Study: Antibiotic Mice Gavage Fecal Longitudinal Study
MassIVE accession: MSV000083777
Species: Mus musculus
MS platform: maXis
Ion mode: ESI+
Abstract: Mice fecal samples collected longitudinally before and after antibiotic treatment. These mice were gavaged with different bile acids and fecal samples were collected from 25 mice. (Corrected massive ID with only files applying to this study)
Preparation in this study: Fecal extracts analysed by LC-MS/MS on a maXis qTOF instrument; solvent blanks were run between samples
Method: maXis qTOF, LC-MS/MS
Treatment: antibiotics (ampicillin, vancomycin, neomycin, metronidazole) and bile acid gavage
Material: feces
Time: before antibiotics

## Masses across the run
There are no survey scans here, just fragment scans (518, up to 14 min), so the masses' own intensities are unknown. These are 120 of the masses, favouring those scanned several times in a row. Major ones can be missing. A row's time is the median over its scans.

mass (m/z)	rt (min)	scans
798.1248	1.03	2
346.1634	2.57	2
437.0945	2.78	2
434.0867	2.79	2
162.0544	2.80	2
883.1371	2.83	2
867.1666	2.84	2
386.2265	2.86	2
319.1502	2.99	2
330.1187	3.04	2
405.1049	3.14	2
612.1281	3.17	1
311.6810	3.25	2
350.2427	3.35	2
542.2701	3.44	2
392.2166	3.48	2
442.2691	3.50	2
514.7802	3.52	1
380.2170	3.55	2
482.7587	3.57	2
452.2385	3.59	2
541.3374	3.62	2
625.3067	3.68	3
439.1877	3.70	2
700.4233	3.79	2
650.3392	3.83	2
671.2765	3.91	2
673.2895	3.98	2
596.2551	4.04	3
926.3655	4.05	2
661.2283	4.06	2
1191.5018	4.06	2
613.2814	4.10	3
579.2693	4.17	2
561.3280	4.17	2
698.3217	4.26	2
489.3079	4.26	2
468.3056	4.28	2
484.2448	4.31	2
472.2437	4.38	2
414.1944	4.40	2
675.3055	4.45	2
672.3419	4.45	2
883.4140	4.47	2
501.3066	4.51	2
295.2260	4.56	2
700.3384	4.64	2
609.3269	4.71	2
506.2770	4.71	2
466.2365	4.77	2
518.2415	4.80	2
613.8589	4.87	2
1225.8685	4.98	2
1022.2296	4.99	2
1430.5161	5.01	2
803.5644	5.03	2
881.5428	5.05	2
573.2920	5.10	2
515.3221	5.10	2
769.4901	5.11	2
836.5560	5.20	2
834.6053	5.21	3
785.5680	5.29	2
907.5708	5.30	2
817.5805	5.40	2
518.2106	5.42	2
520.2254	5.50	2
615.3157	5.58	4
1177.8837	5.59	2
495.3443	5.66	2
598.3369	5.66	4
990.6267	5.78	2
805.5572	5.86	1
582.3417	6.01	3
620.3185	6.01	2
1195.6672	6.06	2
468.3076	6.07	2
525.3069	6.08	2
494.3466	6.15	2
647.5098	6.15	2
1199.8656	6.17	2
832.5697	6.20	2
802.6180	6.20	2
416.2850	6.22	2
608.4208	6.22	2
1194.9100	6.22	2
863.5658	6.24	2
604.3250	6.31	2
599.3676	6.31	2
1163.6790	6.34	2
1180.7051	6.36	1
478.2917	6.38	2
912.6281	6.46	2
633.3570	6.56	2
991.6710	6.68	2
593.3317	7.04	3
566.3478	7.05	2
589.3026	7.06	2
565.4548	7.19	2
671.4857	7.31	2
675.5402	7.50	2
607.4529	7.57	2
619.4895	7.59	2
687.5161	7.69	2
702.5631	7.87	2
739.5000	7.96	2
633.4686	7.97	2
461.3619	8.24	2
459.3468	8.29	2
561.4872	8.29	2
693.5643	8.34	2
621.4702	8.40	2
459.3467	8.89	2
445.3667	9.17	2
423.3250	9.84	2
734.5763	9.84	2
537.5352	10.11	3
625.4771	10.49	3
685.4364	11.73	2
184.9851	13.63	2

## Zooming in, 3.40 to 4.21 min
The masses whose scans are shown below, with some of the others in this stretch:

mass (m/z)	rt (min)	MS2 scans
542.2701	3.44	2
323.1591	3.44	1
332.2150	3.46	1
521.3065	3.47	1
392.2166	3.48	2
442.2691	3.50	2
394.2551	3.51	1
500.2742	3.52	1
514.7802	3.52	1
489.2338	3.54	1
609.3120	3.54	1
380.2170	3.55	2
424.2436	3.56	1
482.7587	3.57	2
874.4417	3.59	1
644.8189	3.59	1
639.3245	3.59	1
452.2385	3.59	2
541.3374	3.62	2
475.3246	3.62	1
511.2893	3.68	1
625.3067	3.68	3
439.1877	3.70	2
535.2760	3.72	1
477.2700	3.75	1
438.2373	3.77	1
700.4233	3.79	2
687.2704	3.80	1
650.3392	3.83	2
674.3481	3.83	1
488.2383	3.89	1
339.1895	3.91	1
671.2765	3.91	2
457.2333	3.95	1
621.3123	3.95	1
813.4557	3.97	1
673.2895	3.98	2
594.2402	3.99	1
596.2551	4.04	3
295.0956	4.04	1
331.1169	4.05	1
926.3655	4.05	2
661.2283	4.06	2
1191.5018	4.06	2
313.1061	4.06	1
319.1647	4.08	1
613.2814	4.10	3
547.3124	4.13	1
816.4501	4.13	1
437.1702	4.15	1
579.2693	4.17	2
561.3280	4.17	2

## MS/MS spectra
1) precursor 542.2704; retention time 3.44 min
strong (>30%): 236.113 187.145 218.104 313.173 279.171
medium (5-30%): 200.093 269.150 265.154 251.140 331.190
Likely formula C25H39N3O10 ([M+H]+, ion C25H40N3O10+). Confidence 0.87.
Peak formulas, by exact mass:
- 200.093: C12H12N2O+•
- 218.104: C12H14N2O2+•
- 236.113: C9H18NO6+
- 251.140: C13H19N2O3+
- 265.154: C14H21N2O3+
- 269.150: C13H21N2O4+
- 279.171: C15H23N2O3+
- 331.190: C20H27O4+
Structure candidates for C25H39N3O10 [M+H]+, most likely first:
- CC(C)CC(NC(=O)C(NCC(=O)C(O)C(O)C(O)CO)C(C)O)C(=O)NC(Cc1ccccc1)C(=O)O (in silico), p=15%
- CCC(C)C(NC(=O)C(NCC(=O)C(O)C(O)C(O)CO)C(C)O)C(=O)NC(Cc1ccccc1)C(=O)O (in silico), p=3%
- something else, p=82%

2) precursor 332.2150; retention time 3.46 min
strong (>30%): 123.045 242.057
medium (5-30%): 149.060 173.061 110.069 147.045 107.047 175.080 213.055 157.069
Unassigned.

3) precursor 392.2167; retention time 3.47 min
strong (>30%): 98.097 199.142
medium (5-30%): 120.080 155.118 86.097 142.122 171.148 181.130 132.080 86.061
Small ions: 155.118 C8H15N2O+, 98.097 C6H12N+, 86.061 C4H8NO+.

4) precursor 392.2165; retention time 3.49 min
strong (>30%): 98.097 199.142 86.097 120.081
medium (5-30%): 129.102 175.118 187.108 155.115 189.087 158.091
Small ions: 129.102 C6H13N2O+, 120.081 C8H10N+, 86.097 C5H12N+. Possible markers: 120.081 (phenylalanine immonium), 86.097 (leucine or isoleucine immonium).

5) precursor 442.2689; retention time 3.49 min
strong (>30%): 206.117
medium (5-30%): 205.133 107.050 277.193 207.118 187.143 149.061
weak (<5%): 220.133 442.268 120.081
Likely formula C25H35N3O4 ([M+H]+, ion C25H36N3O4+). Confidence 0.82.
Peak formulas, by exact mass:
- 187.143: C9H19N2O2+
- 205.133: C12H17N2O+
- 206.117: C12H16NO2+
- 220.133: C13H18NO2+
- 442.268: C25H36N3O4+ precursor
Structure candidates for C25H35N3O4 [M+H]+, most likely first:
- O=C(CCc1ccc(O)cc1)NCCCCNCCCNC(=O)CCc1ccc(O)cc1 (in silico), p=9%
- NCCCCN(CCCNC(=O)CCc1ccc(O)cc1)C(=O)CCc1ccc(O)cc1 (in silico), p=8%
- something else, p=83%

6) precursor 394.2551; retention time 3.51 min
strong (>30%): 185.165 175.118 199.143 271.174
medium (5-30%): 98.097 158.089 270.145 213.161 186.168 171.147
No annotation.

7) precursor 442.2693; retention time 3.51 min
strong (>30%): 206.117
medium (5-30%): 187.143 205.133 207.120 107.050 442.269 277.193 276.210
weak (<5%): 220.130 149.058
Likely formula C25H35N3O4 ([M+H]+, ion C25H36N3O4+). Confidence 0.82.
Peak formulas, by exact mass:
- 107.050: C7H7O+
- 187.143: C9H19N2O2+
- 205.133: C12H17N2O+
- 206.117: C12H16NO2+
- 220.130: C8H18N3O4+
- 442.269: C25H36N3O4+ precursor
Structure candidates for C25H35N3O4 [M+H]+, most likely first:
- O=C(CCc1ccc(O)cc1)NCCCCNCCCNC(=O)CCc1ccc(O)cc1 (in silico), p=9%
- NCCCCN(CCCNC(=O)CCc1ccc(O)cc1)C(=O)CCc1ccc(O)cc1 (in silico), p=8%
- something else, p=83%

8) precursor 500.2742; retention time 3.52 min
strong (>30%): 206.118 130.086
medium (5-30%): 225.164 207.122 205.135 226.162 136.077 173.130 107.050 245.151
Best ion formula, uncertain: C27H38N3O6+. Confidence 0.80.
Peak formulas, by exact mass:
- 107.050: C7H7O+
- 130.086: C6H12NO2+
- 206.118: C12H16NO2+
- 225.164: C17H21+
- 245.151: C14H19N3O+•
Structure candidates for C27H37N3O6 [M+H]+, most likely first:
- O=C(CO)NCCCCN(CCCNC(=O)CCc1ccc(O)cc1)C(=O)CCc1ccc(O)cc1 (in silico), p=13%
- something else, p=87%

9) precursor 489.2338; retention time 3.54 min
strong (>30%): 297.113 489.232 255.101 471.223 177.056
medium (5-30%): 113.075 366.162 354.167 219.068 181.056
Neutral losses: H2O to 471.223.

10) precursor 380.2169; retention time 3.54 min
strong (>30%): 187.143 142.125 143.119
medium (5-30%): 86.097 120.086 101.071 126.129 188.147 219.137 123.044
[M+H]+ of C19H29N3O5; a weak lead is Thr-Ile-Phe, CCC(C)C(NC(=O)C(N)C(C)O)C(=O)NC(Cc1ccccc1)C(=O)O or something close to it. A better scan would help confirm this. Confidence 0.52.
Peak formulas, by exact mass:
- 86.097: C5H12N+
- 101.071: C4H9N2O+
- 123.044: C7H7O2+
- 187.143: C9H19N2O2+
- 219.137: C14H19O2+
Structure candidates for C19H29N3O5 [M+H]+, most likely first:
- Thr-Ile-Phe, CCC(C)C(NC(=O)C(N)C(C)O)C(=O)NC(Cc1ccccc1)C(=O)O, p=7%
- Ile-Thr-Phe, CCC(C)C(N)C(=O)NC(C(=O)NC(Cc1ccccc1)C(=O)O)C(C)O, p=4%
- Leu-Thr-Phe, CC(C)CC(N)C(=O)NC(C(=O)NC(Cc1ccccc1)C(=O)O)C(C)O, p=4%
- Thr-Leu-Phe, CC(C)CC(NC(=O)C(N)C(C)O)C(=O)NC(Cc1ccccc1)C(=O)O, p=3%
- something else, p=82%

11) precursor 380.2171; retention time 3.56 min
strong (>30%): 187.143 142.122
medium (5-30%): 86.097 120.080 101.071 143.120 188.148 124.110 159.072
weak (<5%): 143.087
[M+H]+ of C19H29N3O5; a weak lead is Thr-Ile-Phe, CCC(C)C(NC(=O)C(N)C(C)O)C(=O)NC(Cc1ccccc1)C(=O)O or something close to it. A better scan would help confirm this. Confidence 0.52.
Peak formulas, by exact mass:
- 86.097: C5H12N+
- 101.071: C4H9N2O+
- 120.080: C8H10N+
- 142.122: C8H16NO+
- 187.143: C9H19N2O2+
Structure candidates for C19H29N3O5 [M+H]+, most likely first:
- Thr-Ile-Phe, CCC(C)C(NC(=O)C(N)C(C)O)C(=O)NC(Cc1ccccc1)C(=O)O, p=7%
- Ile-Thr-Phe, CCC(C)C(N)C(=O)NC(C(=O)NC(Cc1ccccc1)C(=O)O)C(C)O, p=4%
- Leu-Thr-Phe, CC(C)CC(N)C(=O)NC(C(=O)NC(Cc1ccccc1)C(=O)O)C(C)O, p=4%
- Thr-Leu-Phe, CC(C)CC(NC(=O)C(N)C(C)O)C(=O)NC(Cc1ccccc1)C(=O)O, p=3%
- something else, p=82%

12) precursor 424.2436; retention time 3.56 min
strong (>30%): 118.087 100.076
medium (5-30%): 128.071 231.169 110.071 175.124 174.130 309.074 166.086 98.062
Small ions: 128.071 C6H10NO2+, 118.087 C5H12NO2+, 100.076 C5H10NO+.

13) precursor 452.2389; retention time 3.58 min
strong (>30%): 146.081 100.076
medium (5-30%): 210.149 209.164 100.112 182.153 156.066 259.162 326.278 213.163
Likely formula C22H33N3O7 ([M+H]+, ion C22H34N3O7+). A better scan would help confirm this. Confidence 0.83.
Peak formulas, by exact mass:
- 100.076: C5H10NO+
- 100.112: C6H14N+
- 146.081: C6H12NO3+
- 156.066: C7H10NO3+
- 182.153: C11H20NO+
- 209.164: C12H21N2O+
- 210.149: C12H20NO2+
- 213.163: C16H21+

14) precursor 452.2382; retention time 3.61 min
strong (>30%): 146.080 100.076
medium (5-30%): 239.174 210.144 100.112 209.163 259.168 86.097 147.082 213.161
Likely formula C22H33N3O7 ([M+H]+, ion C22H34N3O7+). Confidence 0.83. Likely class: Carboxylic acids and derivatives. A better scan would help confirm this.
Peak formulas, by exact mass:
- 86.097: C5H12N+
- 100.076: C5H10NO+
- 100.112: C6H14N+
- 146.080: C6H12NO3+
- 210.144: C7H20N3O4+
- 239.174: C13H23N2O2+
- 259.168: C17H23O2+

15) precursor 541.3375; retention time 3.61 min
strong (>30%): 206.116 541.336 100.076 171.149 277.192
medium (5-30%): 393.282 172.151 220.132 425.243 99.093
Likely formula C30H44N4O5 ([M+H]+, ion C30H45N4O5+). Confidence 0.80.
Peak formulas, by exact mass:
- 100.076: C5H10NO+
- 171.149: C9H19N2O+
- 206.116: C12H16NO2+
- 220.132: C13H18NO2+
- 277.192: C16H25N2O2+
- 425.243: C25H33N2O4+
- 541.336: C30H45N4O5+ precursor
Structure candidates for C30H44N4O5 [M+H]+, most likely first:
- CC(=O)NCCCNCCCCN(CCCNC(=O)CCc1ccc(O)cc1)C(=O)CCc1ccc(O)cc1 (in silico), p=20%
- something else, p=80%

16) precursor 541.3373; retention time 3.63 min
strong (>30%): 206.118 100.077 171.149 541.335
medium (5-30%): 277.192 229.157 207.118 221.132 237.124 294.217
Likely formula C30H44N4O5 ([M+H]+, ion C30H45N4O5+). Confidence 0.76.
Peak formulas, by exact mass:
- 171.149: C9H19N2O+
- 206.118: C12H16NO2+
- 221.132: C17H17+
- 229.157: C14H19N3+•
- 237.124: C12H17N2O3+
- 277.192: C16H25N2O2+
- 294.217: C16H28N3O2+
- 541.335: C30H45N4O5+ precursor
Structure candidates for C30H44N4O5 [M+H]+, most likely first:
- CC(=O)NCCCNCCCCN(CCCNC(=O)CCc1ccc(O)cc1)C(=O)CCc1ccc(O)cc1 (in silico), p=20%
- something else, p=80%

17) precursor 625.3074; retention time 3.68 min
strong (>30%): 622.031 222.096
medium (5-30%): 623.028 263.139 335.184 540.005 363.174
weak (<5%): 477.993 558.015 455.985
Likely formula C29H44N4O11 ([M+H]+, ion C29H45N4O11+). Much of the strong signal is not assigned to this ion.

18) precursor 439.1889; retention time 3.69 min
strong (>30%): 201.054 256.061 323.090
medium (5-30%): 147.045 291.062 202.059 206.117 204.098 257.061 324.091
Likely formula C24H26N2O6 ([M+H]+, ion C24H27N2O6+). Confidence 0.73.
Peak formulas, by exact mass:
- 201.054: C12H9O3+
- 206.117: C12H16NO2+
- 256.061: C14H10NO4+
- 291.062: C13H11N2O6+
- 323.090: C19H15O5+

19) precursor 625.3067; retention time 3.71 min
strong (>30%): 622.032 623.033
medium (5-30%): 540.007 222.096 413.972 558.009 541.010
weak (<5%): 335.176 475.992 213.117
Likely formula C29H44N4O11 ([M+H]+, ion C29H45N4O11+). Much of the strong signal is not assigned to this ion.

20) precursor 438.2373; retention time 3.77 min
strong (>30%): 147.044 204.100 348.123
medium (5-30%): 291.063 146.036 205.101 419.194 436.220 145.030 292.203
[M+H]+ of C25H31N3O4; best candidate, uncertain: Dicoumaroyl Spermidine, O=C(C=Cc1ccc(O)cc1)NCCCCNCCCNC(=O)C=Cc1ccc(O)cc1.

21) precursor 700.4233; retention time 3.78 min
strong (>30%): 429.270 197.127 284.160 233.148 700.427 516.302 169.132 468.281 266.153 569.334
Best ion formula, uncertain: C32H58N7O10+. Confidence 0.59.
Peak formulas, by exact mass:
- 169.132: C9H17N2O+
- 266.153: C18H20NO+
- 516.302: C23H42N5O8+
- 700.427: C32H58N7O10+ precursor

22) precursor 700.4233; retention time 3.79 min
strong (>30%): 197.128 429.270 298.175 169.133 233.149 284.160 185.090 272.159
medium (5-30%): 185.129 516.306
Best ion formula, uncertain: C32H58N7O10+. Confidence 0.59.
Peak formulas, by exact mass:
- 169.133: C9H17N2O+
- 185.090: C6H11N5O2+•
- 185.129: C9H17N2O2+
- 197.128: C10H17N2O2+
- 233.149: C10H21N2O4+
- 272.159: C12H22N3O4+
- 298.175: C14H24N3O4+

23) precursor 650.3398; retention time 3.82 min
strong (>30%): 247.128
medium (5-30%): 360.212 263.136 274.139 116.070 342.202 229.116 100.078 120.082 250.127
Likely formula C31H47N5O10 ([M+H]+, ion C31H48N5O10+). Confidence 0.77. Likely class: Carboxylic acids and derivatives.
Peak formulas, by exact mass:
- 116.070: C5H10NO2+
- 229.116: C8H15N5O3+•
- 247.128: C10H19N2O5+
- 263.136: C9H19N4O5+
- 274.139: C11H20N3O5+
- 342.202: C16H28N3O5+
- 360.212: C16H30N3O6+

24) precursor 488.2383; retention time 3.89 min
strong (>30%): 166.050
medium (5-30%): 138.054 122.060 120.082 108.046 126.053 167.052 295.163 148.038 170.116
Small ions: 122.060 C7H8NO+.

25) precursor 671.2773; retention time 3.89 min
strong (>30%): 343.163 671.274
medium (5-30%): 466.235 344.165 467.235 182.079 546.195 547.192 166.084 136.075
Candidate ion formulas, none certain: C32H44N2NaO12+ 0.10.

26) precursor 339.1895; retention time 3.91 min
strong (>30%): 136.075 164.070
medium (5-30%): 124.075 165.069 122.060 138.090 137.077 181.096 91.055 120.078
Small ions: 91.055 C7H7+. Candidate ion formulas, none certain: C17H27N2O5+ 0.11.

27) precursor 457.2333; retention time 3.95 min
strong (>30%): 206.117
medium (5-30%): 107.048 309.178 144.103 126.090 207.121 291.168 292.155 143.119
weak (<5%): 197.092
Best ion formula, uncertain: C25H33N2O6+. Confidence 0.50.
Peak formulas, by exact mass:
- 107.048: C7H7O+
- 126.090: C7H12NO+
- 206.117: C12H16NO2+
- 292.155: C16H22NO4+
Structure candidates for C25H32N2O6 [M+H]+, most likely first:
- O=C(O)CCCN(CCCNC(=O)CCc1ccc(O)cc1)C(=O)CCc1ccc(O)cc1 (in silico), p=12%
- something else, p=88%

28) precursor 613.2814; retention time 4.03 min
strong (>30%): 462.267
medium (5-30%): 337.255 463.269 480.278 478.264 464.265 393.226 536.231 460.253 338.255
Likely formula C26H45NO10S2 ([M+NH4]+, ion C26H49N2O10S2+). Confidence 0.74.
Peak formulas, by exact mass:
- 337.255: C21H37OS+
- 536.231: C24H42NO8S2+ (C2H7NO2 lost)
Structure candidates for C26H45NO10S2 [M+NH4]+, most likely first:
- 3-Sulfocholyltaurine, CC(CCC(=O)NCCS(=O)(=O)O)C1CCC2C3C(O)CC4CC(OS(=O)(=O)O)CCC4(C)C3CC(O)C12C, p=22%
- CC(CCC(=O)NCCS(=O)(=O)O)C1CCC2C3C(OS(=O)(=O)O)CC4CC(O)CCC4(C)C3CC(O)C12C, p=10%
- CC(CCC(=O)NCCS(=O)(=O)O)C1CCC2C3C(OS(=O)(=O)O)C(O)C4CC(O)CCC4(C)C3CCC12C, p=6%
- something else, p=62%

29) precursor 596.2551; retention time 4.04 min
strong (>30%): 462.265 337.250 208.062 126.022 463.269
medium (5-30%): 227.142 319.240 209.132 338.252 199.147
Appears at about the same time as scan 28, and together they fit one molecule, C26H45NO10S2, as [M+NH4]+ there and [M+H]+ here. [M+H]+ of C26H45NO10S2; a weak lead is 3-Sulfocholyltaurine, CC(CCC(=O)NCCS(=O)(=O)O)C1CCC2C3C(O)CC4CC(OS(=O)(=O)O)CCC4(C)C3CC(O)C12C or something close to it. Confidence 0.52.
Peak formulas, by exact mass:
- 126.022: C2H8NO3S+
- 199.147: C15H19+
- 209.132: C16H17+
- 227.142: C16H19O+
- 319.240: C24H31+
- 337.250: C24H33O+
Structure candidates for C26H45NO10S2 [M+H]+, most likely first:
- 3-Sulfocholyltaurine, CC(CCC(=O)NCCS(=O)(=O)O)C1CCC2C3C(O)CC4CC(OS(=O)(=O)O)CCC4(C)C3CC(O)C12C, p=40%
- CC(CCC(=O)NCCS(=O)(=O)O)C1CCC2C3C(OS(=O)(=O)O)CC4CC(O)CCC4(C)C3CC(O)C12C, p=13%
- CC(CCC(=O)NCCS(=O)(=O)O)C1CCC2C3C(OS(=O)(=O)O)C(O)C4CC(O)CCC4(C)C3CCC12C, p=6%
- something else, p=41%

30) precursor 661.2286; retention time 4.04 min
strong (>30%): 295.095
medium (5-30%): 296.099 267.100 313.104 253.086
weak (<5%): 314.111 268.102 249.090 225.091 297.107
Best ion formula, uncertain: C36H37O12+. Confidence 0.66.
Peak formulas, by exact mass:
- 253.086: C16H13O3+
- 267.100: C17H15O3+
- 295.095: C18H15O4+

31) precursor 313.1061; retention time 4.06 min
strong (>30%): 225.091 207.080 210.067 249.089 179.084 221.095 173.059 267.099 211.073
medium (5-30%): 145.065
Likely formula C18H16O5 ([M+H]+, ion C18H17O5+). Confidence 0.87.
Peak formulas, by exact mass:
- 145.065: C10H9O+
- 173.059: C11H9O2+
- 207.080: C15H11O+
- 210.067: C14H10O2+•
- 221.095: C16H13O+ (C2H4O4 lost)
- 225.091: C15H13O2+ (C3H4O3 lost)

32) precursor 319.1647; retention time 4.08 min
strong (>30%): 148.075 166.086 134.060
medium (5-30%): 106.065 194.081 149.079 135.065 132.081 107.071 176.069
Likely formula C17H22N2O4 ([M+H]+, ion C17H23N2O4+). Confidence 0.84.
Peak formulas, by exact mass:
- 106.065: C7H8N+
- 132.081: C9H10N+
- 134.060: C8H8NO+
- 148.075: C9H10NO+
- 166.086: C9H12NO2+
- 194.081: C10H12NO3+

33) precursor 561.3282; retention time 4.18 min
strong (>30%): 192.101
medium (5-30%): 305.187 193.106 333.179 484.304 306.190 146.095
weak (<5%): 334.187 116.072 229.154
Likely formula C29H44N4O7 ([M+H]+, ion C29H45N4O7+). Confidence 0.91.
Peak formulas, by exact mass:
- 192.101: C11H14NO2+
- 305.187: C17H25N2O3+
- 333.179: C18H25N2O4+

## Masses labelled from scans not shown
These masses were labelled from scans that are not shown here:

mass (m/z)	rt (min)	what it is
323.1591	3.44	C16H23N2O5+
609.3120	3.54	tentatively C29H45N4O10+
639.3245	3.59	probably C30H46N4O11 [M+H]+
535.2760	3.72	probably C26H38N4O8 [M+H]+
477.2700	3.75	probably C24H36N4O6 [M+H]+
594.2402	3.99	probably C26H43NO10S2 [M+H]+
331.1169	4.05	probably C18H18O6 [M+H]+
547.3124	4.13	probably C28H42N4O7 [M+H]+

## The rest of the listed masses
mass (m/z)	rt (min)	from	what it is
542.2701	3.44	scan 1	probably C25H39N3O10 [M+H]+
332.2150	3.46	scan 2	unknown
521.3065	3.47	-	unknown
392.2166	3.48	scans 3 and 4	unknown
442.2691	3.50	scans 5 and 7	probably C25H35N3O4 [M+H]+
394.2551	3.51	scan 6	unknown
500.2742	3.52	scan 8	tentatively C27H38N3O6+
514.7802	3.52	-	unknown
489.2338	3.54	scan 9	unknown
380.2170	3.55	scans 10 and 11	tentatively Thr-Ile-Phe or an isomer, C19H29N3O5 [M+H]+
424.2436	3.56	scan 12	unknown
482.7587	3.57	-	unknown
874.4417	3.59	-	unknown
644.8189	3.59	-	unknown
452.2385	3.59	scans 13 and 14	probably C22H33N3O7 [M+H]+
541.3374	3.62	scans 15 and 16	probably C30H44N4O5 [M+H]+
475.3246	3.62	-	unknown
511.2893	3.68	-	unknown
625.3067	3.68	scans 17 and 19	probably C29H44N4O11 [M+H]+ (the spectrum may be mixed)
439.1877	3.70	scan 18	probably C24H26N2O6 [M+H]+
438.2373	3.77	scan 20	tentatively Dicoumaroyl Spermidine, C25H31N3O4 [M+H]+
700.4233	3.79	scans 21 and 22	tentatively C32H58N7O10+
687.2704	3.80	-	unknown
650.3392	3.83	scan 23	probably C31H47N5O10 [M+H]+
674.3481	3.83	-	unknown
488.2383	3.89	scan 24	unknown
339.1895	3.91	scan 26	unknown
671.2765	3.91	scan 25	unknown
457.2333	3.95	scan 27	tentatively C25H33N2O6+
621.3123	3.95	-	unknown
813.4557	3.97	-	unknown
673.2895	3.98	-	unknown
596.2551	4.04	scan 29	tentatively 3-Sulfocholyltaurine or an isomer, C26H45NO10S2 [M+H]+
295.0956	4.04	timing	probably [M+H-2H2O]+ of the molecule that gives 331.1169 (C18H18O6)
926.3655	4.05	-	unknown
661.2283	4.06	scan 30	tentatively C36H37O12+
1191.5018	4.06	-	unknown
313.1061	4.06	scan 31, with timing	probably [M+H-H2O]+ of the molecule that gives 331.1169 (C18H18O6)
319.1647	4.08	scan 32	probably C17H22N2O4 [M+H]+
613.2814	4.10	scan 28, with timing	probably [M+NH4]+ of the molecule that gives 596.2551 (tentatively 3-Sulfocholyltaurine or an isomer)
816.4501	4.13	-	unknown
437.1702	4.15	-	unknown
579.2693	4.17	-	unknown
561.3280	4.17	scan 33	probably C29H44N4O7 [M+H]+

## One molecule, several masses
- At 4.04 min, 2 masses probably come from one molecule, tentatively 3-Sulfocholyltaurine or an isomer (C26H45NO10S2): 596.2551 [M+H]+ and 613.2814 [M+NH4]+.
- At 4.05 min, 3 masses probably come from one molecule, C18H18O6: 331.1169 [M+H]+, 313.1061 [M+H-H2O]+ and 295.0956 [M+H-2H2O]+.